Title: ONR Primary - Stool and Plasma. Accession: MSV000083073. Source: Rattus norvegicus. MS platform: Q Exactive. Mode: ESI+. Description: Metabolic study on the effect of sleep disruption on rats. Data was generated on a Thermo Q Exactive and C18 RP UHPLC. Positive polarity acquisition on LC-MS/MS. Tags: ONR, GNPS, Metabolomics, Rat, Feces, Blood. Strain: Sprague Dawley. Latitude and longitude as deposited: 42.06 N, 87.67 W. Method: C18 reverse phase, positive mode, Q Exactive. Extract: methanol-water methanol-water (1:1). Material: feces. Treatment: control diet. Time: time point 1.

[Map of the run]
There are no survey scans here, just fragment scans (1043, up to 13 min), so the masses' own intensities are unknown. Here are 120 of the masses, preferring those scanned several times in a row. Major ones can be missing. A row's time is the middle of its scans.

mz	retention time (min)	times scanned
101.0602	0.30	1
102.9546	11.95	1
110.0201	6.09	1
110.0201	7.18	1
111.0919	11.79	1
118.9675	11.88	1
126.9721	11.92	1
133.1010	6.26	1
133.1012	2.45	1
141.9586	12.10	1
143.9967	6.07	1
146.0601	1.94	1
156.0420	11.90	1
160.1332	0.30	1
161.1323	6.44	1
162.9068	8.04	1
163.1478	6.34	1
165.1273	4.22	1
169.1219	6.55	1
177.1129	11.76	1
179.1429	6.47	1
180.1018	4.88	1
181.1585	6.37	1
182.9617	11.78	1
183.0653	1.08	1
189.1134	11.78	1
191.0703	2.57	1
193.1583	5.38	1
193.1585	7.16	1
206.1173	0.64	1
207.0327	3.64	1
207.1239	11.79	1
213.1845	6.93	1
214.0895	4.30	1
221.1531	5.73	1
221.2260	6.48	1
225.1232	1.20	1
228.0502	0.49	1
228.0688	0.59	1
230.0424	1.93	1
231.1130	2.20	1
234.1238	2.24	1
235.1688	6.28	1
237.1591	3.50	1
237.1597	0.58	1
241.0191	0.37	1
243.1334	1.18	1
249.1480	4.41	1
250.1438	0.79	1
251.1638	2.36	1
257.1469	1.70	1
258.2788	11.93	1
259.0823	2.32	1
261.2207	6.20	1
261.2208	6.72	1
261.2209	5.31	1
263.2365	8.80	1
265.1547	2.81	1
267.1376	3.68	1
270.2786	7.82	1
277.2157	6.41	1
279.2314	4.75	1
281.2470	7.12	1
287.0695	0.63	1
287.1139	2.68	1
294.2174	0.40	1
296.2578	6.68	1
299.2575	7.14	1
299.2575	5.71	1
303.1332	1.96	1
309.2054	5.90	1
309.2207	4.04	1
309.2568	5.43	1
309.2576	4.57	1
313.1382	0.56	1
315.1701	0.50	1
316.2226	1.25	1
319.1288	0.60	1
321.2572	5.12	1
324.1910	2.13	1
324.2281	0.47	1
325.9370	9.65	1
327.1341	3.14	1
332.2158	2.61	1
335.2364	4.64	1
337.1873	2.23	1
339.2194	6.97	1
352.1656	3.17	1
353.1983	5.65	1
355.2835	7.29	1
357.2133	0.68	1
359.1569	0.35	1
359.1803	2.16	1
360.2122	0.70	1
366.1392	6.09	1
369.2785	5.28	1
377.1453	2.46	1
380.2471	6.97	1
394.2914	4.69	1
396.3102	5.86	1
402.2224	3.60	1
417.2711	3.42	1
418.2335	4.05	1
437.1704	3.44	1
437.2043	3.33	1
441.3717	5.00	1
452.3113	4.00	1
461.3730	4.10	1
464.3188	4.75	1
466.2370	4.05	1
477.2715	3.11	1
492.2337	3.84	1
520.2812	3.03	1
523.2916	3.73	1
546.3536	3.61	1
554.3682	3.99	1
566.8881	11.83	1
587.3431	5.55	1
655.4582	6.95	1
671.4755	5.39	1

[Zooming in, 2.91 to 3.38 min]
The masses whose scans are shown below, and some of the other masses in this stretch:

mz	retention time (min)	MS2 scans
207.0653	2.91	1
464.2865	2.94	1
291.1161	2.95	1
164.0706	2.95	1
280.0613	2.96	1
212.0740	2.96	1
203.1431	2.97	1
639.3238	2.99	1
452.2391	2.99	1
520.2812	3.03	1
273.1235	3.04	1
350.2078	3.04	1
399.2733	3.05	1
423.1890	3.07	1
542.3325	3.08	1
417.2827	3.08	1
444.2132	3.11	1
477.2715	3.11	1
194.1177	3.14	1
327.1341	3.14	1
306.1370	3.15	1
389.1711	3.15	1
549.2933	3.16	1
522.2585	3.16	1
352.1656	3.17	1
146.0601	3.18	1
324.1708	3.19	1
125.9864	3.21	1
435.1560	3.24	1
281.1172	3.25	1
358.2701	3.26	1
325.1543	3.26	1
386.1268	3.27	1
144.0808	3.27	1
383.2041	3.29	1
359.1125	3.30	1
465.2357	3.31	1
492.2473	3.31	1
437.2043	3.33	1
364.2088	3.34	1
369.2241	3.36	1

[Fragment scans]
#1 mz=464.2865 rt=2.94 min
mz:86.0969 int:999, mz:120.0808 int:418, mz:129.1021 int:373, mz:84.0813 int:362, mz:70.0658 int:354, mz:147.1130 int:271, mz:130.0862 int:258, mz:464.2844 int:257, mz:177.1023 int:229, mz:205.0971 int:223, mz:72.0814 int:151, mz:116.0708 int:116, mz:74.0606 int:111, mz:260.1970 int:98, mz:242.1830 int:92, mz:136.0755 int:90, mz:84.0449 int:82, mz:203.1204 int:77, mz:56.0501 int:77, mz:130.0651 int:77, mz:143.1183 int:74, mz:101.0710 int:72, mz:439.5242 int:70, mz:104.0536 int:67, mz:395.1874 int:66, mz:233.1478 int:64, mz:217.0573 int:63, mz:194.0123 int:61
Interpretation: C23H38N5O5+; most likely C23H37N5O5 as [M+H]+. No structure assigned. Class: Polypeptides.
Possible structures for C23H37N5O5 [M+H]+ (probability): CC(C)CC(NC(=O)C(Cc1ccccc1)NC(=O)CN)C(=O)NC(CCCCN)C(=O)O (in silico) 0.19; other 0.81
Peak formulas, by exact mass: 56.0501 = C3H6N+; 70.0658 = C4H8N+; 72.0814 = C4H10N+; 74.0606 = C3H8NO+; 84.0449 = C4H6NO+; 84.0813 = C5H10N+; 86.0969 = C5H12N+; 101.0710 = C4H9N2O+; 116.0708 = C5H10NO2+; 120.0808 = C8H10N+; 129.1021 = C6H13N2O+; 130.0651 = C9H8N+; 130.0862 = C6H12NO2+; 136.0755 = C8H10NO+; 143.1183 = C7H15N2O+; 147.1130 = C6H15N2O2+; 177.1023 = C10H13N2O+; 205.0971 = C11H13N2O2+; 217.0573 = C6H9N4O5+; 260.1970 = C12H26N3O3+; 464.2844 = C23H38N5O5+ precursor

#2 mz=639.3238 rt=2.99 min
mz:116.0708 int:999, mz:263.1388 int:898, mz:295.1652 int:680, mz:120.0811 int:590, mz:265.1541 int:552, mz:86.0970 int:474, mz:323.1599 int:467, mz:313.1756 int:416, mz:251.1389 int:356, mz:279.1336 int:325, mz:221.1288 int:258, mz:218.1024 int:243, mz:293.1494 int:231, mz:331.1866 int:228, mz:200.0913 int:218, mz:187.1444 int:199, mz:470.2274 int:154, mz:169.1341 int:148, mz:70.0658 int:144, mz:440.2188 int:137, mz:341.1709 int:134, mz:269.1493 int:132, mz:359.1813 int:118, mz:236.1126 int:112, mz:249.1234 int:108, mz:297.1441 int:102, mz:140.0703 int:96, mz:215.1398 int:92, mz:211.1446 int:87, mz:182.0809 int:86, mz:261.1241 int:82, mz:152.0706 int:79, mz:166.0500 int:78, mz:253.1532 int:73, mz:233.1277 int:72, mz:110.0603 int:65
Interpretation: C30H47N4O11+; most likely C30H46N4O11 as [M+H]+. No structure assigned.
Possible structures for C30H46N4O11 [M+H]+ (probability): CC(C)CC(NC(=O)C(NCC(=O)C(O)C(O)C(O)CO)C(C)O)C(=O)NC(Cc1ccccc1)C(=O)N1CCCC1C(=O)O (in silico) 0.18; other 0.82
Peak formulas, by exact mass: 70.0658 = C4H8N+; 86.0970 = C5H12N+; 110.0603 = C6H8NO+; 116.0708 = C5H10NO2+; 120.0811 = C8H10N+; 140.0703 = C7H10NO2+; 152.0706 = C8H10NO2+; 166.0500 = C8H8NO3+; 169.1341 = C9H17N2O+; 182.0809 = C9H12NO3+; 187.1444 = C9H19N2O2+; 200.0913 = C9H14NO4+; 211.1446 = C11H19N2O2+; 215.1398 = C10H19N2O3+; 218.1024 = C9H16NO5+; 221.1288 = C12H17N2O2+; 236.1126 = C9H18NO6+; 249.1234 = C13H17N2O3+; 251.1389 = C13H19N2O3+; 261.1241 = C14H17N2O3+; 263.1388 = C14H19N2O3+; 265.1541 = C14H21N2O3+; 269.1493 = C13H21N2O4+; 279.1336 = C14H19N2O4+; 293.1494 = C15H21N2O4+; 295.1652 = C15H23N2O4+; 297.1441 = C14H21N2O5+; 313.1756 = C15H25N2O5+; 323.1599 = C16H23N2O5+; 331.1866 = C15H27N2O6+; 341.1709 = C16H25N2O6+; 359.1813 = C16H27N2O7+; 440.2188 = C26H32O6+•; 470.2274 = C22H34N2O9+•

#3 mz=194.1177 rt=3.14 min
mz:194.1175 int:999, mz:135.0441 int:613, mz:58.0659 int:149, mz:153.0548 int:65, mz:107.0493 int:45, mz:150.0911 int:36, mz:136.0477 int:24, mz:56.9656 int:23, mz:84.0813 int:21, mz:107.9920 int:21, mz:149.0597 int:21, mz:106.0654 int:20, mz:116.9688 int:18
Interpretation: [M]+ of C11H16NO2; best candidate, uncertain: (4-carboxyphenyl)methyl-trimethylazanium, C[N+](C)(C)Cc1ccc(C(=O)O)cc1.
Possible structures for C11H16NO2 [M]+ (probability): (4-carboxyphenyl)methyl-trimethylazanium, C[N+](C)(C)Cc1ccc(C(=O)O)cc1 0.56; (3-carboxyphenyl)methyl-trimethylazanium, C[N+](C)(C)Cc1cccc(C(=O)O)c1 0.06; other 0.38
Peak formulas, by exact mass: 58.0659 = C3H8N+; 107.0493 = C7H7O+; 135.0441 = C8H7O2+; 150.0911 = C9H12NO+; 194.1175 = C11H16NO2+ precursor

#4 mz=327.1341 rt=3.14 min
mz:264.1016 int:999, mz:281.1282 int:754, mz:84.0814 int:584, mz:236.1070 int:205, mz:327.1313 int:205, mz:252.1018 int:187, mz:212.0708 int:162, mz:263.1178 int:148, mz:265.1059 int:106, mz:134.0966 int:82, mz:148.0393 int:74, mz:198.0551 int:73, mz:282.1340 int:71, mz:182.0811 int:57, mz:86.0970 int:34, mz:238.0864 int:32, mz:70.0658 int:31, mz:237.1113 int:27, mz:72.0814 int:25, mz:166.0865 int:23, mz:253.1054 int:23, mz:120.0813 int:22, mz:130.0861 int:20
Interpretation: C18H19N2O4+; most likely C18H18N2O4 as [M+H]+. No structure assigned.
Possible structures for C18H18N2O4 [M+H]+ (probability): NC(CCCCN1C(=O)c2cccc3cccc(c23)C1=O)C(=O)O (in silico) 0.18; other 0.82
Peak formulas, by exact mass: 84.0814 = C5H10N+; 134.0966 = C9H12N+; 148.0393 = C8H6NO2+; 182.0811 = C9H12NO3+; 198.0551 = C12H8NO2+; 212.0708 = C13H10NO2+; 236.1070 = C16H14NO+; 252.1018 = C16H14NO2+; 263.1178 = C17H15N2O+; 264.1016 = C17H14NO2+; 281.1282 = C17H17N2O2+; 327.1313 = C18H19N2O4+ precursor

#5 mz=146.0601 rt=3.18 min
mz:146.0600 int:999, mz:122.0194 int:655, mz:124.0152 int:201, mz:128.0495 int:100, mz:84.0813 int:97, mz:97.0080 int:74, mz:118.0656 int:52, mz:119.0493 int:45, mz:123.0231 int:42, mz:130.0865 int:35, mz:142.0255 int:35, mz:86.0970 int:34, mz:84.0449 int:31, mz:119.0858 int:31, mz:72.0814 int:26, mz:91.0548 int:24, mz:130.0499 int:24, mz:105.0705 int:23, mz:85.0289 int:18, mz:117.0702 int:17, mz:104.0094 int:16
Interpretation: Ion formula C9H8NO+; adduct and structure open.

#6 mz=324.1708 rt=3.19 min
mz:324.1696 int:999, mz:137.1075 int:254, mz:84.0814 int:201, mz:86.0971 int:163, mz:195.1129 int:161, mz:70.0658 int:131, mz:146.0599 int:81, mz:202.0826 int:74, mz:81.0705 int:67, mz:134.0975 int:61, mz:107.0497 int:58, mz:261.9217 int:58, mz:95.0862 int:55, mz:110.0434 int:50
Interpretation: C19H22N3O2+; most likely C19H21N3O2 as [M+H]+. No structure assigned. A better scan would help confirm this.
Peak formulas, by exact mass: 70.0658 = C4H8N+; 81.0705 = C6H9+; 84.0814 = C5H10N+; 86.0971 = C5H12N+; 95.0862 = C7H11+; 107.0497 = C7H7O+; 134.0975 = C9H12N+; 137.1075 = C8H13N2+; 146.0599 = C9H8NO+; 195.1129 = C10H15N2O2+; 324.1696 = C19H22N3O2+ precursor

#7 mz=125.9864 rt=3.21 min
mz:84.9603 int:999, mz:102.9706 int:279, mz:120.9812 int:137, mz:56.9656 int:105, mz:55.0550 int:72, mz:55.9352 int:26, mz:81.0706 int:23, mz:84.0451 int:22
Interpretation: Reads as calcium adduct ion (CaC3H4NO2+).

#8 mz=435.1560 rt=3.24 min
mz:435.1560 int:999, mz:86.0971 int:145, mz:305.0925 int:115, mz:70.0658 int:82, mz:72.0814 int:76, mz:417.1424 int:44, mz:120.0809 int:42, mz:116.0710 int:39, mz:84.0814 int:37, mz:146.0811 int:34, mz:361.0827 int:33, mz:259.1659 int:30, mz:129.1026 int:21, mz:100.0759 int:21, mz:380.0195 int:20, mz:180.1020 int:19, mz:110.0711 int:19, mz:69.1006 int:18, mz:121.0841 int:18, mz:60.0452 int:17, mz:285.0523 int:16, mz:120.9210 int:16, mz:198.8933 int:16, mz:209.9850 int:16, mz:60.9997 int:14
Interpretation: C19H28N2NaO6S+; most likely C19H28N2O6S as [M+Na]+. No structure assigned. A better scan would help confirm this.
Possible structures for C19H28N2O6S [M+Na]+ (probability): CC(C)(CO)C(O)C(=O)NCCC(=O)NCCSC(=O)C(O)c1ccccc1 (in silico) 0.13; CC(C)(CO)C(O)C(=O)NCCC(=O)NCCSC(=O)Cc1ccc(O)cc1 (in silico) 0.04; other 0.83
Peak formulas, by exact mass: 60.0452 = C2H6NO+; 70.0658 = C4H8N+; 72.0814 = C4H10N+; 84.0814 = C5H10N+; 86.0971 = C5H12N+; 100.0759 = C5H10NO+; 116.0710 = C5H10NO2+; 120.0809 = C8H10N+; 129.1026 = C6H13N2O+; 146.0811 = C6H12NO3+; 180.1020 = C10H14NO2+; 259.1659 = C12H23N2O4+; 285.0523 = C9H14N2NaO5S+; 305.0925 = C13H18N2NaO3S+; 361.0827 = C15H18N2NaO5S+; 435.1560 = C19H28N2NaO6S+ precursor

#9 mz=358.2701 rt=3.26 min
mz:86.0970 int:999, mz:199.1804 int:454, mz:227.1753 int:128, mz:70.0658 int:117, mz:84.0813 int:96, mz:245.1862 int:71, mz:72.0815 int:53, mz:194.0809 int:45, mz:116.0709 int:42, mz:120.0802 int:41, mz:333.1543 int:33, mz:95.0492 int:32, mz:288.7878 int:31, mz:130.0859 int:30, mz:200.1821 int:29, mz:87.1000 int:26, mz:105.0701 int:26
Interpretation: C18H36N3O4+; most likely C18H35N3O4 as [M+H]+. No structure assigned.
Possible structures for C18H35N3O4 [M+H]+ (probability): Leu-leu-leu, CC(C)CC(N)C(=O)NC(CC(C)C)C(=O)NC(CC(C)C)C(=O)O 0.15; Ile-Ile-Ile, CCC(C)C(N)C(=O)NC(C(=O)NC(C(=O)O)C(C)CC)C(C)CC 0.04; other 0.81
Peak formulas, by exact mass: 70.0658 = C4H8N+; 72.0815 = C4H10N+; 84.0813 = C5H10N+; 86.0970 = C5H12N+; 116.0709 = C5H10NO2+; 120.0802 = C8H10N+; 194.0809 = C10H12NO3+; 199.1804 = C11H23N2O+; 227.1753 = C12H23N2O2+; 245.1862 = C12H25N2O3+

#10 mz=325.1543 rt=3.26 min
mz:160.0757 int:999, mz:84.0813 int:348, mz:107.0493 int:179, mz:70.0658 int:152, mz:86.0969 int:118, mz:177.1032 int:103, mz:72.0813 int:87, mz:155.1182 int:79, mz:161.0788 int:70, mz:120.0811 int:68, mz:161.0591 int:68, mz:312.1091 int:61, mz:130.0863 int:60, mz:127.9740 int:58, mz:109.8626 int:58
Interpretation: C19H21N2O3+; most likely C19H20N2O3 as [M+H]+. No structure assigned.
Possible structures for C19H20N2O3 [M+H]+ (probability): O=C(CCc1ccc(O)cc1)NCCc1c[nH]c2ccc(O)cc12 0.50; other 0.50
Peak formulas, by exact mass: 70.0658 = C4H8N+; 72.0813 = C4H10N+; 84.0813 = C5H10N+; 86.0969 = C5H12N+; 107.0493 = C7H7O+; 120.0811 = C8H10N+; 130.0863 = C6H12NO2+; 155.1182 = C8H15N2O+; 160.0757 = C10H10NO+; 161.0591 = C10H9O2+; 177.1032 = C10H13N2O+

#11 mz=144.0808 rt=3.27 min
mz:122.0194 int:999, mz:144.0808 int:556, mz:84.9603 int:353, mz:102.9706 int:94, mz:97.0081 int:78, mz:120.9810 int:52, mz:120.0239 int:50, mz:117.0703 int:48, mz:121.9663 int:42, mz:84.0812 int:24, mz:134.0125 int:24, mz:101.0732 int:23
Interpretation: Tentative composition C10H10N+. This ion alone may not settle the call. Much of the strong signal is not assigned to this ion.

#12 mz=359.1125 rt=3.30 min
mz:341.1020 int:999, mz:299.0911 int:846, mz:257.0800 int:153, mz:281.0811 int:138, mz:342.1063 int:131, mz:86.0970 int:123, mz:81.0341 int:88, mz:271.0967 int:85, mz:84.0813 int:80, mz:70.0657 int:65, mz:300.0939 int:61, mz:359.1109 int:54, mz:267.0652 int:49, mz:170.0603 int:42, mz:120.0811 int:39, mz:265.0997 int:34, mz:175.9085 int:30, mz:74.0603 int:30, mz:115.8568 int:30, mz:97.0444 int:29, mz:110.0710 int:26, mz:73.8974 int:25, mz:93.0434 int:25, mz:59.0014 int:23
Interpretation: Neutral losses: H2O to 341.1020. Small ions: 86.0970 C5H12N+, 84.0813 C5H10N+, 81.0341 C5H5O+, 70.0657 C4H8N+.

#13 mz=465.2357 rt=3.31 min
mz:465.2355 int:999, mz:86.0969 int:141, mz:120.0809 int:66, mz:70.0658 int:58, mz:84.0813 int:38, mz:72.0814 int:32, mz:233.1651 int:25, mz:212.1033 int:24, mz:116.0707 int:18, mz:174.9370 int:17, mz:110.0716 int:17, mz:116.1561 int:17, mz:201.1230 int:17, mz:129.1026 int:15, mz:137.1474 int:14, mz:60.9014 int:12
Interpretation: C25H34N2NaO5+; most likely C25H34N2O5 as [M+Na]+. No structure assigned. This ion alone may not settle the call.
Peak formulas, by exact mass: 70.0658 = C4H8N+; 72.0814 = C4H10N+; 84.0813 = C5H10N+; 86.0969 = C5H12N+; 116.0707 = C5H10NO2+; 120.0809 = C8H10N+; 129.1026 = C6H13N2O+; 201.1230 = C9H17N2O3+; 233.1651 = C14H21N2O+; 465.2355 = C25H34N2NaO5+ precursor

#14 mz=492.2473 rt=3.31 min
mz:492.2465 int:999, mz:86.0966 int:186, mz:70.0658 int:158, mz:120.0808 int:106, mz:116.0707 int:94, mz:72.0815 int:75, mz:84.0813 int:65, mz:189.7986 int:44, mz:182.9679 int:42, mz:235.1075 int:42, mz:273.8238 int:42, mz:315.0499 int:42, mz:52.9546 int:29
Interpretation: Small ions: 120.0808 C8H10N+, 116.0707 C5H10NO2+, 86.0966 C5H12N+, 84.0813 C5H10N+, 72.0815 C4H10N+, 70.0658 C4H8N+.

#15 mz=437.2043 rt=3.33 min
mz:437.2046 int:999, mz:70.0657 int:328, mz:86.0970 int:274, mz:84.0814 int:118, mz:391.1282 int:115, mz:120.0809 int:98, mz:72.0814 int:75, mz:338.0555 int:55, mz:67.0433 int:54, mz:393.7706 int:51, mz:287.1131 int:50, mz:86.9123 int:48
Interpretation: C23H30N2NaO5+; most likely C23H30N2O5 as [M+Na]+. No structure assigned. This ion alone may not settle the call.
Peak formulas, by exact mass: 70.0657 = C4H8N+; 72.0814 = C4H10N+; 84.0814 = C5H10N+; 86.0970 = C5H12N+; 120.0809 = C8H10N+; 287.1131 = C14H18NNaO4+•; 437.2046 = C23H30N2NaO5+ precursor

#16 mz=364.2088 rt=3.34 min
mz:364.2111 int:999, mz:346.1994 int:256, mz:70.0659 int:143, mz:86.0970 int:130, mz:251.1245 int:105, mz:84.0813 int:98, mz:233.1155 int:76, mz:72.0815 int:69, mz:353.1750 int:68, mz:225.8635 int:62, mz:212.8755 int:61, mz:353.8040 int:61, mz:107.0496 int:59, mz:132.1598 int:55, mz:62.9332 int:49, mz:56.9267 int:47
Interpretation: C18H31NNaO5+; most likely C18H31NO5 as [M+Na]+. No structure assigned.
Peak formulas, by exact mass: 70.0659 = C4H8N+; 72.0815 = C4H10N+; 84.0813 = C5H10N+; 86.0970 = C5H12N+; 107.0496 = C7H7O+; 233.1155 = C12H18NaO3+; 346.1994 = C18H29NNaO4+; 364.2111 = C18H31NNaO5+ precursor

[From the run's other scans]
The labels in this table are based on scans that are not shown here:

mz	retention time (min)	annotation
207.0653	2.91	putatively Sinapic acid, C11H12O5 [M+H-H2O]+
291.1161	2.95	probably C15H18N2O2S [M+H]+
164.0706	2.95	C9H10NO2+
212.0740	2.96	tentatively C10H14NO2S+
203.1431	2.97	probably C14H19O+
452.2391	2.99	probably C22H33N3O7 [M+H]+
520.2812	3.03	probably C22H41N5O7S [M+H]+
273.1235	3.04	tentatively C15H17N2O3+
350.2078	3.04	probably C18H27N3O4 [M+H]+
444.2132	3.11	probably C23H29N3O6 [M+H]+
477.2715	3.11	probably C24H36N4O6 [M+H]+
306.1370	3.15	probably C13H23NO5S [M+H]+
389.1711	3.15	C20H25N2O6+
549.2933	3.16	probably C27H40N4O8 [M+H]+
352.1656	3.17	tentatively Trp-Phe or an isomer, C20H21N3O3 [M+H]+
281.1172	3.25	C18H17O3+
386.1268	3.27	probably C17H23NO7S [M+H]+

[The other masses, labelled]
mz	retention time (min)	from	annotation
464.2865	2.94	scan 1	probably C23H37N5O5 [M+H]+
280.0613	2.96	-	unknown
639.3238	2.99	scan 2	probably C30H46N4O11 [M+H]+
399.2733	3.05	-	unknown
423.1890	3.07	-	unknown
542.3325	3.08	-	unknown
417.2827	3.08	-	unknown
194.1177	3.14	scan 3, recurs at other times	tentatively (4-carboxyphenyl)methyl-trimethylazanium, C11H16NO2 [M]+, usually a lab contaminant (perhaps background, or a peak's tail)
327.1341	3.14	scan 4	probably C18H18N2O4 [M+H]+
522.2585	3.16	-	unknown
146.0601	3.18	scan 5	probably C9H8NO+
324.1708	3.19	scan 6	probably C19H21N3O2 [M+H]+
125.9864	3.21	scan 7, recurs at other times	probably a calcium adduct ion (perhaps background, or a peak's tail)
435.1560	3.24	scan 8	probably C19H28N2O6S [M+Na]+
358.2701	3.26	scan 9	probably C18H35N3O4 [M+H]+
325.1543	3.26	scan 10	probably C19H20N2O3 [M+H]+
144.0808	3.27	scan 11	tentatively C10H10N+ (the spectrum may be mixed)
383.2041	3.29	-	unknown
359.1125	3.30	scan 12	unknown
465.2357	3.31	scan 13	probably C25H34N2O5 [M+Na]+
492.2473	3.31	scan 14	unknown
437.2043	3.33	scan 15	probably C23H30N2O5 [M+Na]+
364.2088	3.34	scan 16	probably C18H31NO5 [M+Na]+
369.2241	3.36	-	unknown